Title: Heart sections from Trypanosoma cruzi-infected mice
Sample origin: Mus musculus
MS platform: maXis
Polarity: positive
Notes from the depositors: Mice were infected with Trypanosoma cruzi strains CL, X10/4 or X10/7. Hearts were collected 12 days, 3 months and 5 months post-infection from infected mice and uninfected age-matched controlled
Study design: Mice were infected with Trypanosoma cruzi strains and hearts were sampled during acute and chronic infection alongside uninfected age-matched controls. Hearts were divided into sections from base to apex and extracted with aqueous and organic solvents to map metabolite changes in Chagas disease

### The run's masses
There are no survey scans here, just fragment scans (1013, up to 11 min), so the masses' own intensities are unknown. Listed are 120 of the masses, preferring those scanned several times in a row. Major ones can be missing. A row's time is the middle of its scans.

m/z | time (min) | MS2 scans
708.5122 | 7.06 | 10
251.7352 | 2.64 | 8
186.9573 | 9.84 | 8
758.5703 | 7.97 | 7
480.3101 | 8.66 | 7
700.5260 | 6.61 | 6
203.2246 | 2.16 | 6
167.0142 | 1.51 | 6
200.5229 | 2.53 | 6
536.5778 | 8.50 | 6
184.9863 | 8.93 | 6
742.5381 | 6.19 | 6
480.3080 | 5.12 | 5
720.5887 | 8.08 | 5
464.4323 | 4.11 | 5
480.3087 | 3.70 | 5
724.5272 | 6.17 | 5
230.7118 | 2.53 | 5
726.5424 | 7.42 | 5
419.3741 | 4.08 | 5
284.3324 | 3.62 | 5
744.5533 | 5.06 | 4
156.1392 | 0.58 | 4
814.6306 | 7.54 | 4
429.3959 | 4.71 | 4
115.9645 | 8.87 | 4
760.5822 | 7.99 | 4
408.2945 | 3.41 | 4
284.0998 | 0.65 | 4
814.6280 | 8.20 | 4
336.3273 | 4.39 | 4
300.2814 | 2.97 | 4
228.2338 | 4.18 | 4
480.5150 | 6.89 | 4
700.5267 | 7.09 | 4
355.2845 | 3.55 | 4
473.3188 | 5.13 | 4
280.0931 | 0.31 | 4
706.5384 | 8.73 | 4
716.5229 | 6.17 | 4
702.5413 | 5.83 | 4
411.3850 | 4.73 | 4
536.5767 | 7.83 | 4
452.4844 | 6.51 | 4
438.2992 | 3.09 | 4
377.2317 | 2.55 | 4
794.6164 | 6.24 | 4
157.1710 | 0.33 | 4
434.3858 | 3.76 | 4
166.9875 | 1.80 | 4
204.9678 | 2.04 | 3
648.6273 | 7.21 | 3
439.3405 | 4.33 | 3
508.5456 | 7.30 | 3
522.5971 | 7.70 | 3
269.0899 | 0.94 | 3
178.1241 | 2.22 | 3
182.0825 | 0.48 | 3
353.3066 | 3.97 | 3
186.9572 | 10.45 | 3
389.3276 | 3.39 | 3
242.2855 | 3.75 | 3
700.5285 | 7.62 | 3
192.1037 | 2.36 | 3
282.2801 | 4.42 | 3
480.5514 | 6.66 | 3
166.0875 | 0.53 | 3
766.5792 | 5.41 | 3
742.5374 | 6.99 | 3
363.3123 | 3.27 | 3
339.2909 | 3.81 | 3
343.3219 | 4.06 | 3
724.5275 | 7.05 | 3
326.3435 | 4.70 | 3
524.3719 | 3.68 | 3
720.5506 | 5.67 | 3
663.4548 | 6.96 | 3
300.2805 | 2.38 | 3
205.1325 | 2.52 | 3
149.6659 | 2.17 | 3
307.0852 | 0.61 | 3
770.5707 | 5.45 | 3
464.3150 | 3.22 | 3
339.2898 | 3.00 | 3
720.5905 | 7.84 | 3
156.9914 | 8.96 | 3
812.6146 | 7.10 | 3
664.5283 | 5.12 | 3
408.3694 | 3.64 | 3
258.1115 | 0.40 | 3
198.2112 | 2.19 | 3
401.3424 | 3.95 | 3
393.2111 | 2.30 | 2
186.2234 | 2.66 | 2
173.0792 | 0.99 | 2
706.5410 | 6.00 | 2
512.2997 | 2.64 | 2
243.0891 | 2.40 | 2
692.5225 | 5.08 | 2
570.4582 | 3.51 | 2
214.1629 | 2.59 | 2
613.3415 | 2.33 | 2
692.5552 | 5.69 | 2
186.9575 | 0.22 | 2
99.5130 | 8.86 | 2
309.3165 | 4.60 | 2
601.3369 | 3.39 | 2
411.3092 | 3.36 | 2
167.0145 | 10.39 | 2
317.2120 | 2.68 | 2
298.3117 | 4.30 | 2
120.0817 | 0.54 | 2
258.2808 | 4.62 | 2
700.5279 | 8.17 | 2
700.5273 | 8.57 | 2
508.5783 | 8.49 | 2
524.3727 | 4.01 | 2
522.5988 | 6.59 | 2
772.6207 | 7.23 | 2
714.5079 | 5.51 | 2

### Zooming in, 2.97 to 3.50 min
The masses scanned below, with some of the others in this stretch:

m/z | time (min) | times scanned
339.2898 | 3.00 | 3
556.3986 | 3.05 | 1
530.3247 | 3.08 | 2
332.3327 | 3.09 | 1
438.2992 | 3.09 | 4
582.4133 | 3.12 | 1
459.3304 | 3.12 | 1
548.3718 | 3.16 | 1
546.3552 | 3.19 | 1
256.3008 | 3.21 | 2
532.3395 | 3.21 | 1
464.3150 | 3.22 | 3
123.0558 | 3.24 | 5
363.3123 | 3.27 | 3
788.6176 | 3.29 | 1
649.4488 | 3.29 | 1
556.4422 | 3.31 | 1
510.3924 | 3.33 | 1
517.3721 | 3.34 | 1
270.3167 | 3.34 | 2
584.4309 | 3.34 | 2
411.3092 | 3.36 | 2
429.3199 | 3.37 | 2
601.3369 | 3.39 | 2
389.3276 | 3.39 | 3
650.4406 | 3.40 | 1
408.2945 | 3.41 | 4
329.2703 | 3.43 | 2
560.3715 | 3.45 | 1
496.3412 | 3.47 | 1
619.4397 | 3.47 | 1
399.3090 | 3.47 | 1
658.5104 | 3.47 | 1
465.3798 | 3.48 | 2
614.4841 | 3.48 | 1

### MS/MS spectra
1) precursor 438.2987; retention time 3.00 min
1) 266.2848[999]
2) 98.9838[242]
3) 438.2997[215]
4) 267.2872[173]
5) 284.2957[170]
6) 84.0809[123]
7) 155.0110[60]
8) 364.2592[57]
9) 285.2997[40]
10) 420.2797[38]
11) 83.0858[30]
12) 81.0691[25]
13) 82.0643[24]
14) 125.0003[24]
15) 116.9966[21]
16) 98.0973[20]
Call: LPE O-16:1, C21H44NO6P, [M+H]+ (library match).

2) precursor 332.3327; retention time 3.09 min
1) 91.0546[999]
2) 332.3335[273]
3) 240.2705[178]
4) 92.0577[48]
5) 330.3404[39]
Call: Peaks explained: 240.2705 C16H34N+, 91.0546 C7H7+. [M]+ of C23H42N: Benzyl-dimethyl-tetradecylammonium, CCCCCCCCCCCCCC[N+](C)(C)Cc1ccccc1, or an isomer much like it. (p = 0.92)

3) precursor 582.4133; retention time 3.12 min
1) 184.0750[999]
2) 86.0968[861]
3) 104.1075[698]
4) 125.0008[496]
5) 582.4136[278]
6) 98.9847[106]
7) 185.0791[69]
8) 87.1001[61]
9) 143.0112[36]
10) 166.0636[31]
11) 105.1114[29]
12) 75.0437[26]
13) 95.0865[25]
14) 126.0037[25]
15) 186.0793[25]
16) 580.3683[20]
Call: Fragments: 104.1075 C5H14NO+, 98.9847 H4O4P+, 86.0968 C5H12N+. Composition C29H61NO8P+; not identified further. (p = 0.97)

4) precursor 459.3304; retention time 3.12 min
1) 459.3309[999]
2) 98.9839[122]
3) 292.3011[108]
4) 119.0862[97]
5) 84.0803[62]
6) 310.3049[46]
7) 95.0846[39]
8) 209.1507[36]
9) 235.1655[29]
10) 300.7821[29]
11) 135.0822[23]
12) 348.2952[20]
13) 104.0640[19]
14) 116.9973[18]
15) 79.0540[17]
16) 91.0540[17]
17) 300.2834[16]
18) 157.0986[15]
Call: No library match. No confident formula. Fragments with one fitting formula: 84.0803 C5H10N+.

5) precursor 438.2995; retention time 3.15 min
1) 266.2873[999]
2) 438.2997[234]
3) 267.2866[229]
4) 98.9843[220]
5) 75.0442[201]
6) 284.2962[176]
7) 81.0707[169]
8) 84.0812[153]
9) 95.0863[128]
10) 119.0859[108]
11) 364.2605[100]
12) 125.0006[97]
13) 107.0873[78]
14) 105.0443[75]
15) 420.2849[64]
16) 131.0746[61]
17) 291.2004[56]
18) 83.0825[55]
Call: Assigned ions: 284.2962 C18H38NO+, 266.2873 C18H36N+, 98.9843 H4O4P+, 84.0812 C5H10N+, 81.0707 C6H9+, 75.0442 C3H7O2+. Likely the lipid LPE O-16:1 (C21H44NO6P, [M+H]+). (p = 0.83)

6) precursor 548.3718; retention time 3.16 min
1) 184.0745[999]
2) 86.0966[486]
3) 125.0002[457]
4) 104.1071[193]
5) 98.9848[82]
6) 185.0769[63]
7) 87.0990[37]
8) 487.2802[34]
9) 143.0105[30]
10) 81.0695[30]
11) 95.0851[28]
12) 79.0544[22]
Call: Peaks explained: 104.1071 C5H14NO+, 86.0966 C5H12N+. lysophosphatidylcholine; LPC 20:2; C28H54NO7P; [M+H]+. Double-bond position and branching are not determined.

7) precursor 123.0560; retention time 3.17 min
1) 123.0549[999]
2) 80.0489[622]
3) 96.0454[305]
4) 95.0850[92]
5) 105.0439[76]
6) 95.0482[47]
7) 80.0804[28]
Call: Fragments: 105.0439 C6H5N2+, 96.0454 C5H6NO+, 80.0489 C5H6N+. Likely Nicotinamide, NC(=O)c1cccnc1 (C6H6N2O, [M+H]+). (p = 0.87). Likely class: Pyridines and derivatives.
Candidates for C6H6N2O [M+H]+, with the chance of each:
87% Nicotinamide, NC(=O)c1cccnc1
5% Isonicotinamide, NC(=O)c1ccncc1
8% none of these

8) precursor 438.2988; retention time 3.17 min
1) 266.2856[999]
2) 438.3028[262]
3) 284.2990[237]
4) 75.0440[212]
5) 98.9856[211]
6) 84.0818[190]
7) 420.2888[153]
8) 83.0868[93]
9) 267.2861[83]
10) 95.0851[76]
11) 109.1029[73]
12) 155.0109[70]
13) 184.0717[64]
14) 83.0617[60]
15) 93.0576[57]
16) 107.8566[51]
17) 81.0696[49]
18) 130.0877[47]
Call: Likely the lipid LPE O-16:1 (C21H44NO6P, [M+H]+). (p = 0.83)

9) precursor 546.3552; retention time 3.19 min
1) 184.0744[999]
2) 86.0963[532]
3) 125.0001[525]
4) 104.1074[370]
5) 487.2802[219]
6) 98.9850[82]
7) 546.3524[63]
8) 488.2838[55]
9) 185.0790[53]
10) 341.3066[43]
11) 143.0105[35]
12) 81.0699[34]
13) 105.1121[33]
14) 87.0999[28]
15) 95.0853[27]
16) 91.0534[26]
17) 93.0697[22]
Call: Peaks explained: 487.2802 C23H45NaO7P+, 341.3066 C21H41O3+, 104.1074 C5H14NO+, 86.0963 C5H12N+. Composition C26H54NNaO7P+; not identified further. (p = 1.00)

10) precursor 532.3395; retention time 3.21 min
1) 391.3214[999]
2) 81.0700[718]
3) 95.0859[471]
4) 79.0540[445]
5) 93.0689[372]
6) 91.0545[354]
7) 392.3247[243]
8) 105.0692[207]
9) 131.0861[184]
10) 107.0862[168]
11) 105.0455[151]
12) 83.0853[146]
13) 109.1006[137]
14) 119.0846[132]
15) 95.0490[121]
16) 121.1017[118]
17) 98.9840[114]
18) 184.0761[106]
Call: Fragments: 391.3214 C25H43O3+, 95.0859 C7H11+, 81.0700 C6H9+, 79.0540 C6H7+. Composition C27H51NO7P+; not identified further. (p = 0.99) Likely class: Glycerophospholipids.

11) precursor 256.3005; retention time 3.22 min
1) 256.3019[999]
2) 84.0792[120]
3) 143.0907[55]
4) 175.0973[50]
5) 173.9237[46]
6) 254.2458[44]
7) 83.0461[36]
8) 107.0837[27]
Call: Best ion formula, uncertain: C17H38N+.

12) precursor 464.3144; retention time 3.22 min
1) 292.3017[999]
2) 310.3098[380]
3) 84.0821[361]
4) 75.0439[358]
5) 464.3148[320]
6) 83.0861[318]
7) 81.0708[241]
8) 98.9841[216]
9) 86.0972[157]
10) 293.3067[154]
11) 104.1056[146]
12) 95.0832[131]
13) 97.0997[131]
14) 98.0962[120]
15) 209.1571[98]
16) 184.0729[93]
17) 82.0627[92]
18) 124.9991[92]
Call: Peaks explained: 310.3098 C20H40NO+, 292.3017 C20H38N+, 84.0821 C5H10N+, 75.0439 C3H7O2+. Ion C23H47NO6P+, likely [M+H]+ of C23H46NO6P; structure open. (p = 0.82) Likely class: Glycerophospholipids.

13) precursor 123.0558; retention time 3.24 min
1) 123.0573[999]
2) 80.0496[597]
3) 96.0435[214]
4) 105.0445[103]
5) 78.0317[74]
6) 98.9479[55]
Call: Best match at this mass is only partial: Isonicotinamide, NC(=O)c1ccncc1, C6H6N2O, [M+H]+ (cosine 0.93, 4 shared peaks). Ranked ion formulas (unconfirmed): C6H7N2O+, score 0.87. The first would be C6H6N2O as [M+H]+. If C6H7N2O+: fragments: 96.0435 C5H6NO+, 80.0496 C5H6N+. Losses from the precursor: H2O to 105.0445, HNCO to 80.0496.

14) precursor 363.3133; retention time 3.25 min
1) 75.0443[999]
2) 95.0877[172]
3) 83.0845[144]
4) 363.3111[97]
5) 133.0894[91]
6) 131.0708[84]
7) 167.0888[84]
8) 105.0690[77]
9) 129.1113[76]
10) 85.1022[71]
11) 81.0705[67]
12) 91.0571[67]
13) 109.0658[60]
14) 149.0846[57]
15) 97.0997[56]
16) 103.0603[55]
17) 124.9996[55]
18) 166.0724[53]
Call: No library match. Ranked ion formulas (unconfirmed): C20H43O5+, score 0.14. Fragments with one fitting formula: 97.0997 C7H13+, 85.1022 C6H13+, 83.0845 C6H11+, 81.0705 C6H9+, 75.0443 C3H7O2+.

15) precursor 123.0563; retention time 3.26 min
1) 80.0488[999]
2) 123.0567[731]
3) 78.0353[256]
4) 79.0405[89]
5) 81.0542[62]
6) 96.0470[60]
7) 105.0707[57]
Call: Fragments: 80.0488 C5H6N+, 78.0353 C5H4N+. Likely Nicotinamide, NC(=O)c1cccnc1 (C6H6N2O, [M+H]+). (p = 0.89).
Candidates for C6H6N2O [M+H]+, with the chance of each:
89% Nicotinamide, NC(=O)c1cccnc1
11% none of these

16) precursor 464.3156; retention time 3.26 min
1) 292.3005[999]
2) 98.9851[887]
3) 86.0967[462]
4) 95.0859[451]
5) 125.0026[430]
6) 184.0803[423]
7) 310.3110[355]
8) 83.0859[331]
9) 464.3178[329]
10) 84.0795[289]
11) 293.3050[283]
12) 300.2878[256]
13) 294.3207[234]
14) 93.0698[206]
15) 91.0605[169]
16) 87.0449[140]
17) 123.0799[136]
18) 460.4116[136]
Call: A weak lead: LPE O-18:2, C23H46NO6P, [M+H]+. A better scan would help confirm this. (p = 0.66)

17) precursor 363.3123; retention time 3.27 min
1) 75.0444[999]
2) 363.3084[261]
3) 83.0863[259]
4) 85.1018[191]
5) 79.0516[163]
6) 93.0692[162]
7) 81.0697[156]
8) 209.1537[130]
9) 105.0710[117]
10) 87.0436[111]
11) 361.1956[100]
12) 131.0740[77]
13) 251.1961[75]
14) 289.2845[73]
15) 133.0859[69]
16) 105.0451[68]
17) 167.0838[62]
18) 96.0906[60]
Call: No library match. Ranked ion formulas (unconfirmed): C20H43O5+, score 0.35. Fragments with one fitting formula: 87.0436 C4H7O2+, 85.1018 C6H13+, 83.0863 C6H11+, 75.0444 C3H7O2+.

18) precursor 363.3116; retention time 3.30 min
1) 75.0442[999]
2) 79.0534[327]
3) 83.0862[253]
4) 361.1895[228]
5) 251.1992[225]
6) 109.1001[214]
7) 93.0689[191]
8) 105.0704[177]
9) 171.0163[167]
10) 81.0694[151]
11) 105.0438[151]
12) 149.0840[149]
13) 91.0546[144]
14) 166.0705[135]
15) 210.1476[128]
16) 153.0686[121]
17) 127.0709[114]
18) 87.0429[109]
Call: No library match. Ranked ion formulas (unconfirmed): C21H39N4O+, score 0.65. The first would be C21H38N4O as [M+H]+. If C21H39N4O+: peaks explained: 109.1001 C8H13+, 83.0862 C6H11+, 79.0534 C6H7+.

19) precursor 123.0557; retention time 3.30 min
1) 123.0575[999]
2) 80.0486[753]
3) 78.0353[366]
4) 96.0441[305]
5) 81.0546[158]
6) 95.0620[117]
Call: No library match. Ranked ion formulas (unconfirmed): C6H7N2O+, score 0.81. The first would be C6H6N2O as [M+H]+. If C6H7N2O+: fragments: 80.0486 C5H6N+, 78.0353 C5H4N+. Losses from the precursor: HCN to 96.0441, CO to 95.0620, CH3NO to 78.0353.

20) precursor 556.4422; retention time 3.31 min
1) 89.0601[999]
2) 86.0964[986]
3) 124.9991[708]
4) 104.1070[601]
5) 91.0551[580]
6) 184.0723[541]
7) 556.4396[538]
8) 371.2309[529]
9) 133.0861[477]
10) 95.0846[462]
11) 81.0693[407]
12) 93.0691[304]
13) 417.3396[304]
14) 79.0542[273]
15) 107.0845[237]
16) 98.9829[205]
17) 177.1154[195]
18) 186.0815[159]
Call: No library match. No confident formula. Fragments with one fitting formula: 104.1070 C5H14NO+, 89.0601 C4H9O2+, 86.0964 C5H12N+.

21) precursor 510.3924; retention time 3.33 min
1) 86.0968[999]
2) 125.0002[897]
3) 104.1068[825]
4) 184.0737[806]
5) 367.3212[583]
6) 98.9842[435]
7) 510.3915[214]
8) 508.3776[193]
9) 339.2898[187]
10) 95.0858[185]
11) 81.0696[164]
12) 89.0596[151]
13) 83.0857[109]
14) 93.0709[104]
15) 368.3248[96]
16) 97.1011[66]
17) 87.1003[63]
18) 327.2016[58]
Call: Fragment formulas: 367.3212 C23H43O3+, 104.1068 C5H14NO+, 86.0968 C5H12N+. A weak lead: LPC O-18:0, C26H56NO6P, [M+H]+. (p = 0.56)

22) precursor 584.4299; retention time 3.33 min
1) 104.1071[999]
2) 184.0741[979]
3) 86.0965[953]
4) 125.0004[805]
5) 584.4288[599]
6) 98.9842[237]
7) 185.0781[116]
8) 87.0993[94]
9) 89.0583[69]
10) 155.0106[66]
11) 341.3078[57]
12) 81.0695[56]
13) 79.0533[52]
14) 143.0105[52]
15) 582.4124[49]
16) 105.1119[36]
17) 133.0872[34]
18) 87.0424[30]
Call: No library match. Ranked ion formulas (unconfirmed): C34H59NNaO5+, score 0.13. Fragments with one fitting formula: 104.1071 C5H14NO+, 89.0583 C4H9O2+, 86.0965 C5H12N+.

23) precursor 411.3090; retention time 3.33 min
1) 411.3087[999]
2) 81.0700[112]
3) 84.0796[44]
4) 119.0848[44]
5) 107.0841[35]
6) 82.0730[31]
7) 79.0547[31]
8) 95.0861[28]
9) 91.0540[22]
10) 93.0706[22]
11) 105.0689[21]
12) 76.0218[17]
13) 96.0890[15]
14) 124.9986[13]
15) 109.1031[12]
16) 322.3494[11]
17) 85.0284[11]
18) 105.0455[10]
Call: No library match. No confident formula. Fragments with one fitting formula: 109.1031 C8H13+, 93.0706 C7H9+, 84.0796 C5H10N+.

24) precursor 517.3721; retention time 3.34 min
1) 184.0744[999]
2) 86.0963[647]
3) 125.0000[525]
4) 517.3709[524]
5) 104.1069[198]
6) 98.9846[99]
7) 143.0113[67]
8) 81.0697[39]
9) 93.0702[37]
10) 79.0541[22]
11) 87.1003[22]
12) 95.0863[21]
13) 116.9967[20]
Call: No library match. No confident formula. Fragments with one fitting formula: 104.1069 C5H14NO+, 86.0963 C5H12N+.

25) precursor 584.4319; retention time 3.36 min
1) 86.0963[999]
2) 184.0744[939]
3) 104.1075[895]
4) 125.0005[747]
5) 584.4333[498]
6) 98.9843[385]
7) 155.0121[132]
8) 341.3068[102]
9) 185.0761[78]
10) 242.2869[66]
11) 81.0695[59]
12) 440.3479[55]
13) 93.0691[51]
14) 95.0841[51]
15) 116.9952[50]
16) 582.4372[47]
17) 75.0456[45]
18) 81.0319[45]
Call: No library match. No confident formula. Fragments with one fitting formula: 104.1075 C5H14NO+, 86.0963 C5H12N+.

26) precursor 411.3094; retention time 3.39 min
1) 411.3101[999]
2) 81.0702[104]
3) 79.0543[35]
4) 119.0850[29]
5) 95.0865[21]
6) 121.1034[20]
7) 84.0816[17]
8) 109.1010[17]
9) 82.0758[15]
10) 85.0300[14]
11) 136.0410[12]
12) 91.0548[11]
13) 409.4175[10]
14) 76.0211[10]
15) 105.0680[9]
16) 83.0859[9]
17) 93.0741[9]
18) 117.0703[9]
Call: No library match. No confident formula. Fragments with one fitting formula: 95.0865 C7H11+, 85.0300 C4H5O2+, 84.0816 C5H10N+, 83.0859 C6H11+.

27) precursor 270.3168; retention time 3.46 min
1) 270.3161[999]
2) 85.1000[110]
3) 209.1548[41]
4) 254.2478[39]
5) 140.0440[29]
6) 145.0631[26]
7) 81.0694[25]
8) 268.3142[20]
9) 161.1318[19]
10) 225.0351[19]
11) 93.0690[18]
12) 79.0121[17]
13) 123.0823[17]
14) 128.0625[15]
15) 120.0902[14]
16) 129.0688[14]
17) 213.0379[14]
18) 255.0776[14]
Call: Best ion formula, uncertain: C18H40N+.

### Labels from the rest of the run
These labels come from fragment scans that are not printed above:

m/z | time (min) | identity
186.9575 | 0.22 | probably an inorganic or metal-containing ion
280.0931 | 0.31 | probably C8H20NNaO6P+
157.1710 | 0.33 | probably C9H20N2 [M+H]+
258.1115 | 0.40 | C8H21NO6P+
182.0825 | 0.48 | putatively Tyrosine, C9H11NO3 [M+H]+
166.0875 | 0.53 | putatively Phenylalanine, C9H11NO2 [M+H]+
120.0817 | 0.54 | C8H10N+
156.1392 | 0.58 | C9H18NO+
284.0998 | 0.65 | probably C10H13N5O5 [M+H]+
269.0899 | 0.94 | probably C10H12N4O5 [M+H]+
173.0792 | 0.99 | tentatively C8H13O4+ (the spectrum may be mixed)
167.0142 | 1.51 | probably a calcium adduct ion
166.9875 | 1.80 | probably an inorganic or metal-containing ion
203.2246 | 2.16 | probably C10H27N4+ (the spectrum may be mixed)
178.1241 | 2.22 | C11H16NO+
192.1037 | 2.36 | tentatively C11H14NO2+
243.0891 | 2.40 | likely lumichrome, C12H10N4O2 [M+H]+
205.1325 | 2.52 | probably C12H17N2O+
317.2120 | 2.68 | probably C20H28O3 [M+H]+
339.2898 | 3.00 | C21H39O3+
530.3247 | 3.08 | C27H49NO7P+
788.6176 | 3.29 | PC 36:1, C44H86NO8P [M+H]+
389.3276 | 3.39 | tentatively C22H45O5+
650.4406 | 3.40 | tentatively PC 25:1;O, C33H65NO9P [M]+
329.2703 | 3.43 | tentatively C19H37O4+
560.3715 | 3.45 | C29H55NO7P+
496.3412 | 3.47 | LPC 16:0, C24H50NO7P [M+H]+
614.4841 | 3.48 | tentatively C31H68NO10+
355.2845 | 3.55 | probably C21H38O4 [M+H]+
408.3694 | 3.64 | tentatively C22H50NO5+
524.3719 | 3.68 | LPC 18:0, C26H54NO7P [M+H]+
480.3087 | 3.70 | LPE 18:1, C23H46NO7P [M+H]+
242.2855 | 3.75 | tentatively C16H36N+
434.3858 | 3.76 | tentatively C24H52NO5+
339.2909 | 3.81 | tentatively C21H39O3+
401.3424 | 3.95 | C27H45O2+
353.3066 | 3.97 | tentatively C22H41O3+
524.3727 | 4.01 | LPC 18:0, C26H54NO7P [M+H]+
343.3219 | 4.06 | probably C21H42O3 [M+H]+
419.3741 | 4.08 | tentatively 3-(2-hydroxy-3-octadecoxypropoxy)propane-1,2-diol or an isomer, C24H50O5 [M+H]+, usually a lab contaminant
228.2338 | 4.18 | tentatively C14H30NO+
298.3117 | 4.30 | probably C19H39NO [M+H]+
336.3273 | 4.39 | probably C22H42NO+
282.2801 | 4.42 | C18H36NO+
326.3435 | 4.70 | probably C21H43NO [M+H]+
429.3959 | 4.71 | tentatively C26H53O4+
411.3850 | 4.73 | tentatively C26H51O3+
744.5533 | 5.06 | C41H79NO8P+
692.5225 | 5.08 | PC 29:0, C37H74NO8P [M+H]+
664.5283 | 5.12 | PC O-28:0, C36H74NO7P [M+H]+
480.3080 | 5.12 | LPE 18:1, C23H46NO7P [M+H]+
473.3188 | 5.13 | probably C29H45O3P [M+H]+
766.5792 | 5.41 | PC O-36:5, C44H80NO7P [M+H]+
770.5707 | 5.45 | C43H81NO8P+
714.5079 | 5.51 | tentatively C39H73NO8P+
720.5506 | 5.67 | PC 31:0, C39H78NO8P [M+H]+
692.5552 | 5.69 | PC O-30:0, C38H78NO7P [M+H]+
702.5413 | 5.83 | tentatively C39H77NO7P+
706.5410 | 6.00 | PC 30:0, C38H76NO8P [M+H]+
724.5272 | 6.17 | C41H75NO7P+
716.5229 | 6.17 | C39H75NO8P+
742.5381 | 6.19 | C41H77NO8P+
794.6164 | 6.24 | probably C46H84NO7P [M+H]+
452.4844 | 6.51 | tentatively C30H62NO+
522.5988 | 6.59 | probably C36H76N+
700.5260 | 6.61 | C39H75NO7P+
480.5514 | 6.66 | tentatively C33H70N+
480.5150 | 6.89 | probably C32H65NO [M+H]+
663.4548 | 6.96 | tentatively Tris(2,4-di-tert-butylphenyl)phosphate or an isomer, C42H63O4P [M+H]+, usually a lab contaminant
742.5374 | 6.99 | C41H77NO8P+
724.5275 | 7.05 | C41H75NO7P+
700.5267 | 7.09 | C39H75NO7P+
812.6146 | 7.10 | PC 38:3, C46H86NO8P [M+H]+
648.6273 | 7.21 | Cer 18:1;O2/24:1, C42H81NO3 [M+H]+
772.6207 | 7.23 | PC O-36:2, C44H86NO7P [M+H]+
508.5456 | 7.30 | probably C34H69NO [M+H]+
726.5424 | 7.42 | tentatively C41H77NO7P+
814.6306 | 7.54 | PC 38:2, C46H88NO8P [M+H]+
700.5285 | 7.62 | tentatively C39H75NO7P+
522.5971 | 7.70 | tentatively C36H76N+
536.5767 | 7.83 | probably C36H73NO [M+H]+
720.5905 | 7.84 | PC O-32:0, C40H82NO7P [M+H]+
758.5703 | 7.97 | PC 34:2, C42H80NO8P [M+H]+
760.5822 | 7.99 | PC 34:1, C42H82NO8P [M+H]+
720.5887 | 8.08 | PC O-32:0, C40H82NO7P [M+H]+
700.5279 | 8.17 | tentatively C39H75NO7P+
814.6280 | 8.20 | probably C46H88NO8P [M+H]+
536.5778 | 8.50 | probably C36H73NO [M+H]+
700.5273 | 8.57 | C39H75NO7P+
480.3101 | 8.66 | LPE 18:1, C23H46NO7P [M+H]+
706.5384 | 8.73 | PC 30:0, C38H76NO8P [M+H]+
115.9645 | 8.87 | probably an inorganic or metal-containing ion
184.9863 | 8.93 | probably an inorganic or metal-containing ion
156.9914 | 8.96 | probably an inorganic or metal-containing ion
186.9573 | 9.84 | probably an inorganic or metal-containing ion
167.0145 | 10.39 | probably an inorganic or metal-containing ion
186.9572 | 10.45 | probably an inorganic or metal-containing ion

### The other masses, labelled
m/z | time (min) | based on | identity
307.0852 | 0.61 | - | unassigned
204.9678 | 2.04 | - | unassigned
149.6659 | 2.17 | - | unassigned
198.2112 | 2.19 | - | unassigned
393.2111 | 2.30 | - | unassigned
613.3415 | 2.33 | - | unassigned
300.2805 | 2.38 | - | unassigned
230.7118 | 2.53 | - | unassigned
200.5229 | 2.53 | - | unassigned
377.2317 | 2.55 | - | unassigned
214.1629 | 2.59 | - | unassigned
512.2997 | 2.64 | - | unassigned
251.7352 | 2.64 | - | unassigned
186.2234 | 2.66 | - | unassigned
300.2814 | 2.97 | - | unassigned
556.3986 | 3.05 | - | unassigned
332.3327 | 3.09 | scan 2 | Benzyl-dimethyl-tetradecylammonium or an isomer, C23H42N [M]+, usually a lab contaminant
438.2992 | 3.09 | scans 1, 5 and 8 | putatively LPE O-16:1, C21H44NO6P [M+H]+
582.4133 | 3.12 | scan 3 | C29H61NO8P+
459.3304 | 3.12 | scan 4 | unassigned
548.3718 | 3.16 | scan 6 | LPC 20:2, C28H54NO7P [M+H]+
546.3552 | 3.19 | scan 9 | C26H54NNaO7P+
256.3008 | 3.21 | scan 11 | tentatively C17H38N+
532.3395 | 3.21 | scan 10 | C27H51NO7P+
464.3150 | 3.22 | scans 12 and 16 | tentatively LPE O-18:2, C23H46NO6P [M+H]+
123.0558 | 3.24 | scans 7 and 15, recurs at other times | likely Nicotinamide, C6H6N2O [M+H]+ (perhaps background, or a peak's tail)
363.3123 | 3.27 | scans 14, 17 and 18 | unassigned
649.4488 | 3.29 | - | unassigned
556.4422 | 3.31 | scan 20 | unassigned
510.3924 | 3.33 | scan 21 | tentatively LPC O-18:0, C26H56NO6P [M+H]+
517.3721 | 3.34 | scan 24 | unassigned
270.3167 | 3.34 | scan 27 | tentatively C18H40N+
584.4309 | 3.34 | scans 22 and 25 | unassigned
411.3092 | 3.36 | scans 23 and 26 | unassigned
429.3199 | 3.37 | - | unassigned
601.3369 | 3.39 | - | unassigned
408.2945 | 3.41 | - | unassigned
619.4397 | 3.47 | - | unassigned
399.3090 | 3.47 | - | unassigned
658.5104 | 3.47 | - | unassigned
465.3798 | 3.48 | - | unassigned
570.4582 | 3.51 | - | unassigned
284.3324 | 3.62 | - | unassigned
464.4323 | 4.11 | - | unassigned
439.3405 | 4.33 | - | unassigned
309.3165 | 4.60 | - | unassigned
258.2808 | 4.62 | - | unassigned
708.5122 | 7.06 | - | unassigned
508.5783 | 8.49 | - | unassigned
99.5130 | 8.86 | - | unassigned